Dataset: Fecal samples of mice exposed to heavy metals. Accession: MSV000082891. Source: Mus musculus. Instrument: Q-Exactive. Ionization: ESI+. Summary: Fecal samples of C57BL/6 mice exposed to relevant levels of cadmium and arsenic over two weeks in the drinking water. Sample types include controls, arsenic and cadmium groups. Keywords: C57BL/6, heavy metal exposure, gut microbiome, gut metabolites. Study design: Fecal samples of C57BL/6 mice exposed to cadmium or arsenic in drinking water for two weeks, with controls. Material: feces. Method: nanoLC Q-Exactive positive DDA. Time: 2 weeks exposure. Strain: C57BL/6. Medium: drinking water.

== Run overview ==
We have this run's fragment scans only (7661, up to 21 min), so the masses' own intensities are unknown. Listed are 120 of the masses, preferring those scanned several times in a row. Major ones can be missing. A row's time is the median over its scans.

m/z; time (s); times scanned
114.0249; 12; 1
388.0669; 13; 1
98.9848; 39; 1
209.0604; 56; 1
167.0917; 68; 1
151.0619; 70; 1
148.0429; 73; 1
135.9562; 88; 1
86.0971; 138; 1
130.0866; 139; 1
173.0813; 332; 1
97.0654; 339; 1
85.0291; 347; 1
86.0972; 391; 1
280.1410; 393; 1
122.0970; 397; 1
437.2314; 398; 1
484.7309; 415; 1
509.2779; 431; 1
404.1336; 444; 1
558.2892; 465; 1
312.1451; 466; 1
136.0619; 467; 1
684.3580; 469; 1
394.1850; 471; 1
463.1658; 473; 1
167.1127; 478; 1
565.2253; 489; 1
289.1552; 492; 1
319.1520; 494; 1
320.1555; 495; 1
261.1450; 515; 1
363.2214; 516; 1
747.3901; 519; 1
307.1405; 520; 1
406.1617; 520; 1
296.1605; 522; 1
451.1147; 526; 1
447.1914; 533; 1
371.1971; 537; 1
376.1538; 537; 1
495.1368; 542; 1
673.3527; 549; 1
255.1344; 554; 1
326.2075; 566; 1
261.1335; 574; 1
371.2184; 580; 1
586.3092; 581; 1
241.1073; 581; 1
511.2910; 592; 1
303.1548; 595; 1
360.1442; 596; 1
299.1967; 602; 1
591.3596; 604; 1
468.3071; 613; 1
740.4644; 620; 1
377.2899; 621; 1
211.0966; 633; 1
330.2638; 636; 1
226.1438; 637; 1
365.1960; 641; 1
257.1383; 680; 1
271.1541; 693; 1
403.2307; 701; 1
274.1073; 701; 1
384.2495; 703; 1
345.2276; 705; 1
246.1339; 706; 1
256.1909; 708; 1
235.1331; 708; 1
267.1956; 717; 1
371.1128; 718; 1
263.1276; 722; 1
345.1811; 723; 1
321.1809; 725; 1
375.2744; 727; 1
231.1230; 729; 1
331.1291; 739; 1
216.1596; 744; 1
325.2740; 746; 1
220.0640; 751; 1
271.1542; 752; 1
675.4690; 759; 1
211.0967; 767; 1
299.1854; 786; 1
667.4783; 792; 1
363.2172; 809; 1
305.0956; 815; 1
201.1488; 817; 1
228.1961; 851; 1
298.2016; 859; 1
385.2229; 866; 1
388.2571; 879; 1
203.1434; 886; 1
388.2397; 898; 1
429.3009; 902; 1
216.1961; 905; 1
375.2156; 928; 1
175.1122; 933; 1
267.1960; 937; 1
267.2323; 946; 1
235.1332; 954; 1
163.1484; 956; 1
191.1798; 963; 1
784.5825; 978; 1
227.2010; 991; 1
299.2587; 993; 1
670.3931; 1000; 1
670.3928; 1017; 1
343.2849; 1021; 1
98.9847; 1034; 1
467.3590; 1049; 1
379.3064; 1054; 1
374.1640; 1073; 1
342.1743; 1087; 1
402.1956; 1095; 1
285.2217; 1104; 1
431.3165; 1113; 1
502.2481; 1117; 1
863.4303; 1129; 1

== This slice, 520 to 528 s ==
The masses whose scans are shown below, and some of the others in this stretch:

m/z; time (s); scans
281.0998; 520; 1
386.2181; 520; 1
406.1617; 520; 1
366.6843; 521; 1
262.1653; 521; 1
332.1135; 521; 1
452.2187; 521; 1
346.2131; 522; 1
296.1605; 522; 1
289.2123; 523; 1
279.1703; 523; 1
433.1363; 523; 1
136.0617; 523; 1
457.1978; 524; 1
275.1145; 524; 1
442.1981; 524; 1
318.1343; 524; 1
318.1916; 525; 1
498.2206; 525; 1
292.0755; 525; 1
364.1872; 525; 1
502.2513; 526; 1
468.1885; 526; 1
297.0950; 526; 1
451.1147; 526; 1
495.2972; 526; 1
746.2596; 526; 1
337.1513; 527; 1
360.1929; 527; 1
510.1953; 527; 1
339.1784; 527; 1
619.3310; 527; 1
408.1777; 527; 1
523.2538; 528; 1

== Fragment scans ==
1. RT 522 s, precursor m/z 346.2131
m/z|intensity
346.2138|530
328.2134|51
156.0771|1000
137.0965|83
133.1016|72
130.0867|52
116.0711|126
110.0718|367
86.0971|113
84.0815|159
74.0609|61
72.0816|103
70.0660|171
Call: C19H28N3O3+; most likely C19H27N3O3 as [M+H]+. No structure assigned. (p = 0.76). Likely class: Carboxylic acids and derivatives.
Peak formulas, by exact mass: 346.2138 = C19H28N3O3+ precursor | 156.0771 = C6H10N3O2+ | 137.0965 = C9H13O+ | 133.1016 = C10H13+ | 130.0867 = C6H12NO2+ | 116.0711 = C5H10NO2+ | 110.0718 = C5H8N3+ | 86.0971 = C5H12N+ | 84.0815 = C5H10N+ | 74.0609 = C3H8NO+ | 72.0816 = C4H10N+ | 70.0660 = C4H8N+

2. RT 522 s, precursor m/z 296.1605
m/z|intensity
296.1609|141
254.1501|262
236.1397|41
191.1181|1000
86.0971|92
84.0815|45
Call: Tentative composition C14H22N3O4+. (p = 0.66).
Chance of each structure for C14H18N2O4 [M+NH4]+: 2-(2-acetamidopropanoylamino)-3-phenylpropanoic acid, CC(=O)NC(C)C(=O)NC(Cc1ccccc1)C(=O)O (15%) | none of these (85%)
Peak formulas, by exact mass: 296.1609 = C14H22N3O4+ precursor | 254.1501 = C12H20N3O3+ | 236.1397 = C12H18N3O2+ | 191.1181 = C11H15N2O+ | 86.0971 = C5H12N+ | 84.0815 = C5H10N+

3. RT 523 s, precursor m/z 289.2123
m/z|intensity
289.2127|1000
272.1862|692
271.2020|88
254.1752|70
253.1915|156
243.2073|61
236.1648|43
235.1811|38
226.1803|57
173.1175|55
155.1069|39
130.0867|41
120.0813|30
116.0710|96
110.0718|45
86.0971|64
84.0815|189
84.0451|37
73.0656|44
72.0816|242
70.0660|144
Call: Ion formula C14H29N2O4+; adduct and structure open. (p = 1.00).
Peak formulas, by exact mass: 289.2127 = C14H29N2O4+ precursor | 272.1862 = C14H26NO4+ | 271.2020 = C14H27N2O3+ | 254.1752 = C14H24NO3+ | 253.1915 = C14H25N2O2+ | 243.2073 = C13H27N2O2+ | 236.1648 = C14H22NO2+ | 235.1811 = C14H23N2O+ | 226.1803 = C13H24NO2+ | 173.1175 = C9H17O3+ | 155.1069 = C9H15O2+ | 130.0867 = C6H12NO2+ | 120.0813 = C8H10N+ | 116.0710 = C5H10NO2+ | 86.0971 = C5H12N+ | 84.0815 = C5H10N+ | 84.0451 = C4H6NO+ | 73.0656 = C4H9O+ | 72.0816 = C4H10N+ | 70.0660 = C4H8N+

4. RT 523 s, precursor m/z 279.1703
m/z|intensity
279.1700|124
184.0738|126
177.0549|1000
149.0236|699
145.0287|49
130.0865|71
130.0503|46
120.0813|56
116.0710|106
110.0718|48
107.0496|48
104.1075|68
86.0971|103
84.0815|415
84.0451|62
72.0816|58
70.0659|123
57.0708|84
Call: C15H23N2O3+; most likely C15H22N2O3 as [M+H]+. No structure assigned. (p = 0.91).
Chance of each structure for C15H22N2O3 [M+H]+: Feruloylcadaverine, COc1cc(C=CC(=O)NCCCCCN)ccc1O (22%) | none of these (78%)
Peak formulas, by exact mass: 279.1700 = C15H23N2O3+ precursor | 177.0549 = C10H9O3+ | 149.0236 = C8H5O3+ | 145.0287 = C9H5O2+ | 130.0865 = C6H12NO2+ | 130.0503 = C5H8NO3+ | 120.0813 = C8H10N+ | 116.0710 = C5H10NO2+ | 107.0496 = C7H7O+ | 104.1075 = C5H14NO+ | 86.0971 = C5H12N+ | 84.0815 = C5H10N+ | 84.0451 = C4H6NO+ | 72.0816 = C4H10N+ | 70.0659 = C4H8N+ | 57.0708 = C4H9+

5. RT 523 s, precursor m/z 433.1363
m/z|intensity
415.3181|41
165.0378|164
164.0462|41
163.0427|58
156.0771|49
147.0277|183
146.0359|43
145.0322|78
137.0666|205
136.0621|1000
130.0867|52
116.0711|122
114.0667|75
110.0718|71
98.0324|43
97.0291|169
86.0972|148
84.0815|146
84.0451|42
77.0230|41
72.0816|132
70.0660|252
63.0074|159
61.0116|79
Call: By mass alone: 116.0711 C5H10NO2+, 114.0667 C4H8N3O+, 110.0718 C5H8N3+, 97.0291 C5H5O2+, 86.0972 C5H12N+, 84.0815 C5H10N+, 72.0816 C4H10N+, 70.0660 C4H8N+. Formula: undetermined. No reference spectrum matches.

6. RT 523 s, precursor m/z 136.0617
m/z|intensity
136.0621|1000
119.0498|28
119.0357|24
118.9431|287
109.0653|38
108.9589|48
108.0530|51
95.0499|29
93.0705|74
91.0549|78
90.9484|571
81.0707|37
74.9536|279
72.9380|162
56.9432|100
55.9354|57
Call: Likely inorganic or metal-containing ion. (p = 0.80)

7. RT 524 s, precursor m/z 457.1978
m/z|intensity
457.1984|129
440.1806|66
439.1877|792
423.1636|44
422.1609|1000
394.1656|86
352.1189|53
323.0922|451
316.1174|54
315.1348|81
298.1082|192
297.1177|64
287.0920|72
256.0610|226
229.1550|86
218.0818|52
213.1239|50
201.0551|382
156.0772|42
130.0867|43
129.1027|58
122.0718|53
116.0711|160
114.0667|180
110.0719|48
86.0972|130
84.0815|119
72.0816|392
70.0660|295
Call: C24H29N2O7+; most likely C24H28N2O7 as [M+H]+. No structure assigned. (p = 0.76).
Chance of each structure for C24H28N2O7 [M+H]+: COc1cc(C2c3cc(O)c(OC)cc3C=C(C(=O)O)C2C(=O)NCCCCN)ccc1O (in silico) (11%) | none of these (89%)
Peak formulas, by exact mass: 457.1984 = C24H29N2O7+ precursor | 439.1877 = C24H27N2O6+ | 422.1609 = C24H24NO6+ | 394.1656 = C23H24NO5+ | 352.1189 = C20H18NO5+ | 323.0922 = C19H15O5+ | 315.1348 = C17H19N2O4+ | 298.1082 = C17H16NO4+ | 287.0920 = C16H15O5+ | 256.0610 = C14H10NO4+ | 229.1550 = C11H21N2O3+ | 218.0818 = C12H12NO3+ | 213.1239 = C10H17N2O3+ | 201.0551 = C12H9O3+ | 130.0867 = C6H12NO2+ | 129.1027 = C6H13N2O+ | 116.0711 = C5H10NO2+ | 86.0972 = C5H12N+ | 84.0815 = C5H10N+ | 72.0816 = C4H10N+ | 70.0660 = C4H8N+

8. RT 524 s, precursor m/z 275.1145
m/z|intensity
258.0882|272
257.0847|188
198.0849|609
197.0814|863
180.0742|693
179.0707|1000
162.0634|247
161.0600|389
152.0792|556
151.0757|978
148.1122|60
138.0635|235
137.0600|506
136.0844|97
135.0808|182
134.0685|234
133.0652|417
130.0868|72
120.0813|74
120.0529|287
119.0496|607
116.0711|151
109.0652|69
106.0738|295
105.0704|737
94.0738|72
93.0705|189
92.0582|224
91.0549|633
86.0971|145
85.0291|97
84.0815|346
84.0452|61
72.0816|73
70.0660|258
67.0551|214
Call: Tentative composition C12H20NO4S+. The selected precursor is its M+1 isotope peak. (p = 0.67)

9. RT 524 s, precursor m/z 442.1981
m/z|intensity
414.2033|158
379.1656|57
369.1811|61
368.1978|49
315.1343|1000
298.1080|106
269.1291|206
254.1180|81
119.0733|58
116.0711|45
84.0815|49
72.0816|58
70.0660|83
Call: C23H28N3O6+; most likely C23H27N3O6 as [M+H]+. No structure assigned. (p = 0.98). Likely class: Carboxylic acids and derivatives.
Chance of each structure for C23H27N3O6 [M+H]+: CC(C)C1NC(=O)C(N)Cc2ccc(O)c(c2)Oc2ccc(cc2)CC(C(=O)O)NC1=O (in silico) (17%) | none of these (83%)
Peak formulas, by exact mass: 414.2033 = C22H28N3O5+ | 379.1656 = C22H23N2O4+ | 369.1811 = C21H25N2O4+ | 368.1978 = C21H26N3O3+ | 315.1343 = C17H19N2O4+ | 298.1080 = C17H16NO4+ | 269.1291 = C16H17N2O2+ | 254.1180 = C16H16NO2+ | 116.0711 = C5H10NO2+ | 84.0815 = C5H10N+ | 72.0816 = C4H10N+ | 70.0660 = C4H8N+

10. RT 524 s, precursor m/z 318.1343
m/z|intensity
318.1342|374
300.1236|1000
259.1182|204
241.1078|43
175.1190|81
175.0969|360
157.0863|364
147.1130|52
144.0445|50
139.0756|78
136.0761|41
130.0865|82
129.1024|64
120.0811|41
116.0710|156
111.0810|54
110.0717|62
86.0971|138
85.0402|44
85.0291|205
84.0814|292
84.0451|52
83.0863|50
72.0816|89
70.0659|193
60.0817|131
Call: Level 4: C17H19NO5 | [M+H]+.
Peak formulas, by exact mass: 318.1342 = C17H20NO5+ precursor | 300.1236 = C17H18NO4+ | 241.1078 = C12H17O5+ | 175.0969 = C8H15O4+ | 157.0863 = C8H13O3+ | 144.0445 = C9H6NO+ | 139.0756 = C8H11O2+ | 136.0761 = C8H10NO+ | 130.0865 = C6H12NO2+ | 120.0811 = C8H10N+ | 116.0710 = C5H10NO2+ | 111.0810 = C7H11O+ | 86.0971 = C5H12N+ | 85.0291 = C4H5O2+ | 84.0814 = C5H10N+ | 84.0451 = C4H6NO+ | 83.0863 = C6H11+ | 72.0816 = C4H10N+ | 70.0659 = C4H8N+ | 60.0817 = C3H10N+

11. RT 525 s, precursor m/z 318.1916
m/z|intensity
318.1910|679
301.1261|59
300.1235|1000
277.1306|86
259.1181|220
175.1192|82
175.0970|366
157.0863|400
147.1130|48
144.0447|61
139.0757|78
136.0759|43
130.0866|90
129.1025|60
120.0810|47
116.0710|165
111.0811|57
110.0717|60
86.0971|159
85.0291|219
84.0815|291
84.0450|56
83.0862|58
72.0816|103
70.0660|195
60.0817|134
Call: Ion formula C15H28NO6+; adduct and structure open. (p = 1.00).
Peak formulas, by exact mass: 318.1910 = C15H28NO6+ precursor | 259.1181 = C12H19O6+ | 175.0970 = C8H15O4+ | 157.0863 = C8H13O3+ | 144.0447 = C9H6NO+ | 139.0757 = C8H11O2+ | 136.0759 = C8H10NO+ | 130.0866 = C6H12NO2+ | 120.0810 = C8H10N+ | 116.0710 = C5H10NO2+ | 111.0811 = C7H11O+ | 86.0971 = C5H12N+ | 85.0291 = C4H5O2+ | 84.0815 = C5H10N+ | 84.0450 = C4H6NO+ | 83.0862 = C6H11+ | 72.0816 = C4H10N+ | 70.0660 = C4H8N+ | 60.0817 = C3H10N+

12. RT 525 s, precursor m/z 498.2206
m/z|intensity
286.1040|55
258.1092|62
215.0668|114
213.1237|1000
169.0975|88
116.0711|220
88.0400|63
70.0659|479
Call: C21H32N5O9+; most likely C21H31N5O9 as [M+H]+. No structure assigned. (p = 0.99).
Chance of each structure for C21H31N5O9 [M+H]+: CC(=O)NCC(=O)NC(CC(=O)O)C(=O)NC(C)C(=O)N1CCCC1C(=O)N1CCCC1C(=O)O (in silico) (11%) | none of these (89%)
Peak formulas, by exact mass: 286.1040 = C11H16N3O6+ | 258.1092 = C10H16N3O5+ | 215.0668 = C8H11N2O5+ | 213.1237 = C10H17N2O3+ | 169.0975 = C8H13N2O2+ | 116.0711 = C5H10NO2+ | 88.0400 = C3H6NO2+ | 70.0659 = C4H8N+

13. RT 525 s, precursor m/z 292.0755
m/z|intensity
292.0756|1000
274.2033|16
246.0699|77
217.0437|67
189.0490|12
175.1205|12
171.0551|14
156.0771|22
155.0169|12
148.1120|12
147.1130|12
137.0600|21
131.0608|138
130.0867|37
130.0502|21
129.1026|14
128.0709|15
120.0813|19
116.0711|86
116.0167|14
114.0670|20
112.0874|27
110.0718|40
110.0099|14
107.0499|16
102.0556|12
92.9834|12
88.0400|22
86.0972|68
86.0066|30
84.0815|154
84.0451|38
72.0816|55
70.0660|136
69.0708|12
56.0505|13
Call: Tentative composition C13H14N3O3S+. (p = 0.59).
Peak formulas, by exact mass: 292.0756 = C13H14N3O3S+ precursor | 246.0699 = C12H12N3OS+ | 217.0437 = C11H9N2OS+ | 189.0490 = C10H9N2S+ | 171.0551 = C10H7N2O+ | 156.0771 = C6H10N3O2+ | 155.0169 = C7H7O2S+ | 148.1120 = C10H14N+ | 137.0600 = C8H9O2+ | 131.0608 = C8H7N2+ | 130.0502 = C5H8NO3+ | 128.0709 = C6H10NO2+ | 120.0813 = C8H10N+ | 116.0711 = C5H10NO2+ | 116.0167 = C4H6NOS+ | 114.0670 = C4H8N3O+ | 112.0874 = C5H10N3+ | 110.0718 = C5H8N3+ | 107.0499 = C7H7O+ | 102.0556 = C4H8NO2+ | 88.0400 = C3H6NO2+ | 86.0066 = C3H4NS+ | 84.0815 = C5H10N+ | 84.0451 = C4H6NO+ | 70.0660 = C4H8N+ | 69.0708 = C5H9+ | 56.0505 = C3H6N+

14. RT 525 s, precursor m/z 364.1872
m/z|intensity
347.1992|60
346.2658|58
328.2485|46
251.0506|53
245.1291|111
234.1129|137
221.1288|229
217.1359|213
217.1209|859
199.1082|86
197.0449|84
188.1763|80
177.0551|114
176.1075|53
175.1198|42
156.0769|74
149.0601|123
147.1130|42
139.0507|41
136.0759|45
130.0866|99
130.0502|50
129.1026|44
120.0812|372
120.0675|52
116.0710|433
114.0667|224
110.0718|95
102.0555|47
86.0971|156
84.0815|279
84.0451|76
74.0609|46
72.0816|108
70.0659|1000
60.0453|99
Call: C18H26N3O5+; most likely C18H25N3O5 as [M+H]+. No structure assigned. (p = 0.98).
Peak formulas, by exact mass: 245.1291 = C14H17N2O2+ | 234.1129 = C13H16NO3+ | 221.1288 = C12H17N2O2+ | 217.1209 = C12H15N3O+• | 199.1082 = C9H15N2O3+ | 197.0449 = C9H9O5+ | 177.0551 = C10H9O3+ | 176.1075 = C11H14NO+ | 156.0769 = C6H10N3O2+ | 149.0601 = C9H9O2+ | 147.1130 = C6H15N2O2+ | 139.0507 = C6H7N2O2+ | 136.0759 = C8H10NO+ | 130.0866 = C6H12NO2+ | 130.0502 = C5H8NO3+ | 129.1026 = C6H13N2O+ | 120.0812 = C8H10N+ | 116.0710 = C5H10NO2+ | 114.0667 = C4H8N3O+ | 110.0718 = C5H8N3+ | 102.0555 = C4H8NO2+ | 86.0971 = C5H12N+ | 84.0815 = C5H10N+ | 84.0451 = C4H6NO+ | 74.0609 = C3H8NO+ | 72.0816 = C4H10N+ | 70.0659 = C4H8N+ | 60.0453 = C2H6NO+

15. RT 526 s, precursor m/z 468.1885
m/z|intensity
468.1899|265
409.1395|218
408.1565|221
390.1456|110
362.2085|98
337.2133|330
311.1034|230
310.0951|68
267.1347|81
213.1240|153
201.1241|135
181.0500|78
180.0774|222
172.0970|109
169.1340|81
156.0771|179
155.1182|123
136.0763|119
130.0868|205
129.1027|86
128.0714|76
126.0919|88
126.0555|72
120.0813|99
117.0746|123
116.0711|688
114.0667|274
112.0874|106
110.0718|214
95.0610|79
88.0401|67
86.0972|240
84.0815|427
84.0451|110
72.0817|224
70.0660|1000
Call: C23H26N5O6+; most likely C23H25N5O6 as [M+H]+. No structure assigned. (p = 0.75).
Peak formulas, by exact mass: 468.1899 = C23H26N5O6+ precursor | 408.1565 = C22H22N3O5+ | 390.1456 = C22H20N3O4+ | 311.1034 = C17H15N2O4+ | 310.0951 = C15H12N5O3+ | 267.1347 = C13H19N2O4+ | 213.1240 = C10H17N2O3+ | 201.1241 = C9H17N2O3+ | 181.0500 = C9H9O4+ | 180.0774 = C8H10N3O2+ | 172.0970 = C8H14NO3+ | 169.1340 = C9H17N2O+ | 156.0771 = C6H10N3O2+ | 155.1182 = C8H15N2O+ | 136.0763 = C8H10NO+ | 130.0868 = C6H12NO2+ | 129.1027 = C6H13N2O+ | 128.0714 = C6H10NO2+ | 126.0919 = C7H12NO+ | 126.0555 = C6H8NO2+ | 120.0813 = C8H10N+ | 116.0711 = C5H10NO2+ | 114.0667 = C4H8N3O+ | 112.0874 = C5H10N3+ | 110.0718 = C5H8N3+ | 95.0610 = C5H7N2+ | 88.0401 = C3H6NO2+ | 86.0972 = C5H12N+ | 84.0815 = C5H10N+ | 84.0451 = C4H6NO+ | 72.0817 = C4H10N+ | 70.0660 = C4H8N+

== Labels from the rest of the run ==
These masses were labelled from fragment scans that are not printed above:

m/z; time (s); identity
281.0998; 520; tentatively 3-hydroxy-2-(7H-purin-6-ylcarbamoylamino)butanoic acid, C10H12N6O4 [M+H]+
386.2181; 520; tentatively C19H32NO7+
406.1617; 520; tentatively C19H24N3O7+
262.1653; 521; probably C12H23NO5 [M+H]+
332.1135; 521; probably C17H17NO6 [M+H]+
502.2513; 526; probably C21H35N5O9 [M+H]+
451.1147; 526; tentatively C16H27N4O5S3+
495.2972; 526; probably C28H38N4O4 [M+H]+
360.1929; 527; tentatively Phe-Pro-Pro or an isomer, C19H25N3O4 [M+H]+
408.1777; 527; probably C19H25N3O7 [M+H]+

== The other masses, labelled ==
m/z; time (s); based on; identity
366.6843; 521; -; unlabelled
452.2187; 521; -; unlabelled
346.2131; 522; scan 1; probably C19H27N3O3 [M+H]+
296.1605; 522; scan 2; tentatively C14H22N3O4+
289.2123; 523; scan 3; C14H29N2O4+
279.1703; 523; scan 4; probably C15H22N2O3 [M+H]+
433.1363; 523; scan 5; unlabelled
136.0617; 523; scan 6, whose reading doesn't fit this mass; unlabelled
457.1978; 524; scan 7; probably C24H28N2O7 [M+H]+
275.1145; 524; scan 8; perhaps an isotope peak of C12H20NO4S+
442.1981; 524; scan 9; probably C23H27N3O6 [M+H]+
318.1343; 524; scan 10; probably C17H19NO5 [M+H]+
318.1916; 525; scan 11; C15H28NO6+
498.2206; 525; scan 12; probably C21H31N5O9 [M+H]+
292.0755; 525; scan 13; tentatively C13H14N3O3S+
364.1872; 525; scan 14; probably C18H25N3O5 [M+H]+
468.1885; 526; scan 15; probably C23H25N5O6 [M+H]+
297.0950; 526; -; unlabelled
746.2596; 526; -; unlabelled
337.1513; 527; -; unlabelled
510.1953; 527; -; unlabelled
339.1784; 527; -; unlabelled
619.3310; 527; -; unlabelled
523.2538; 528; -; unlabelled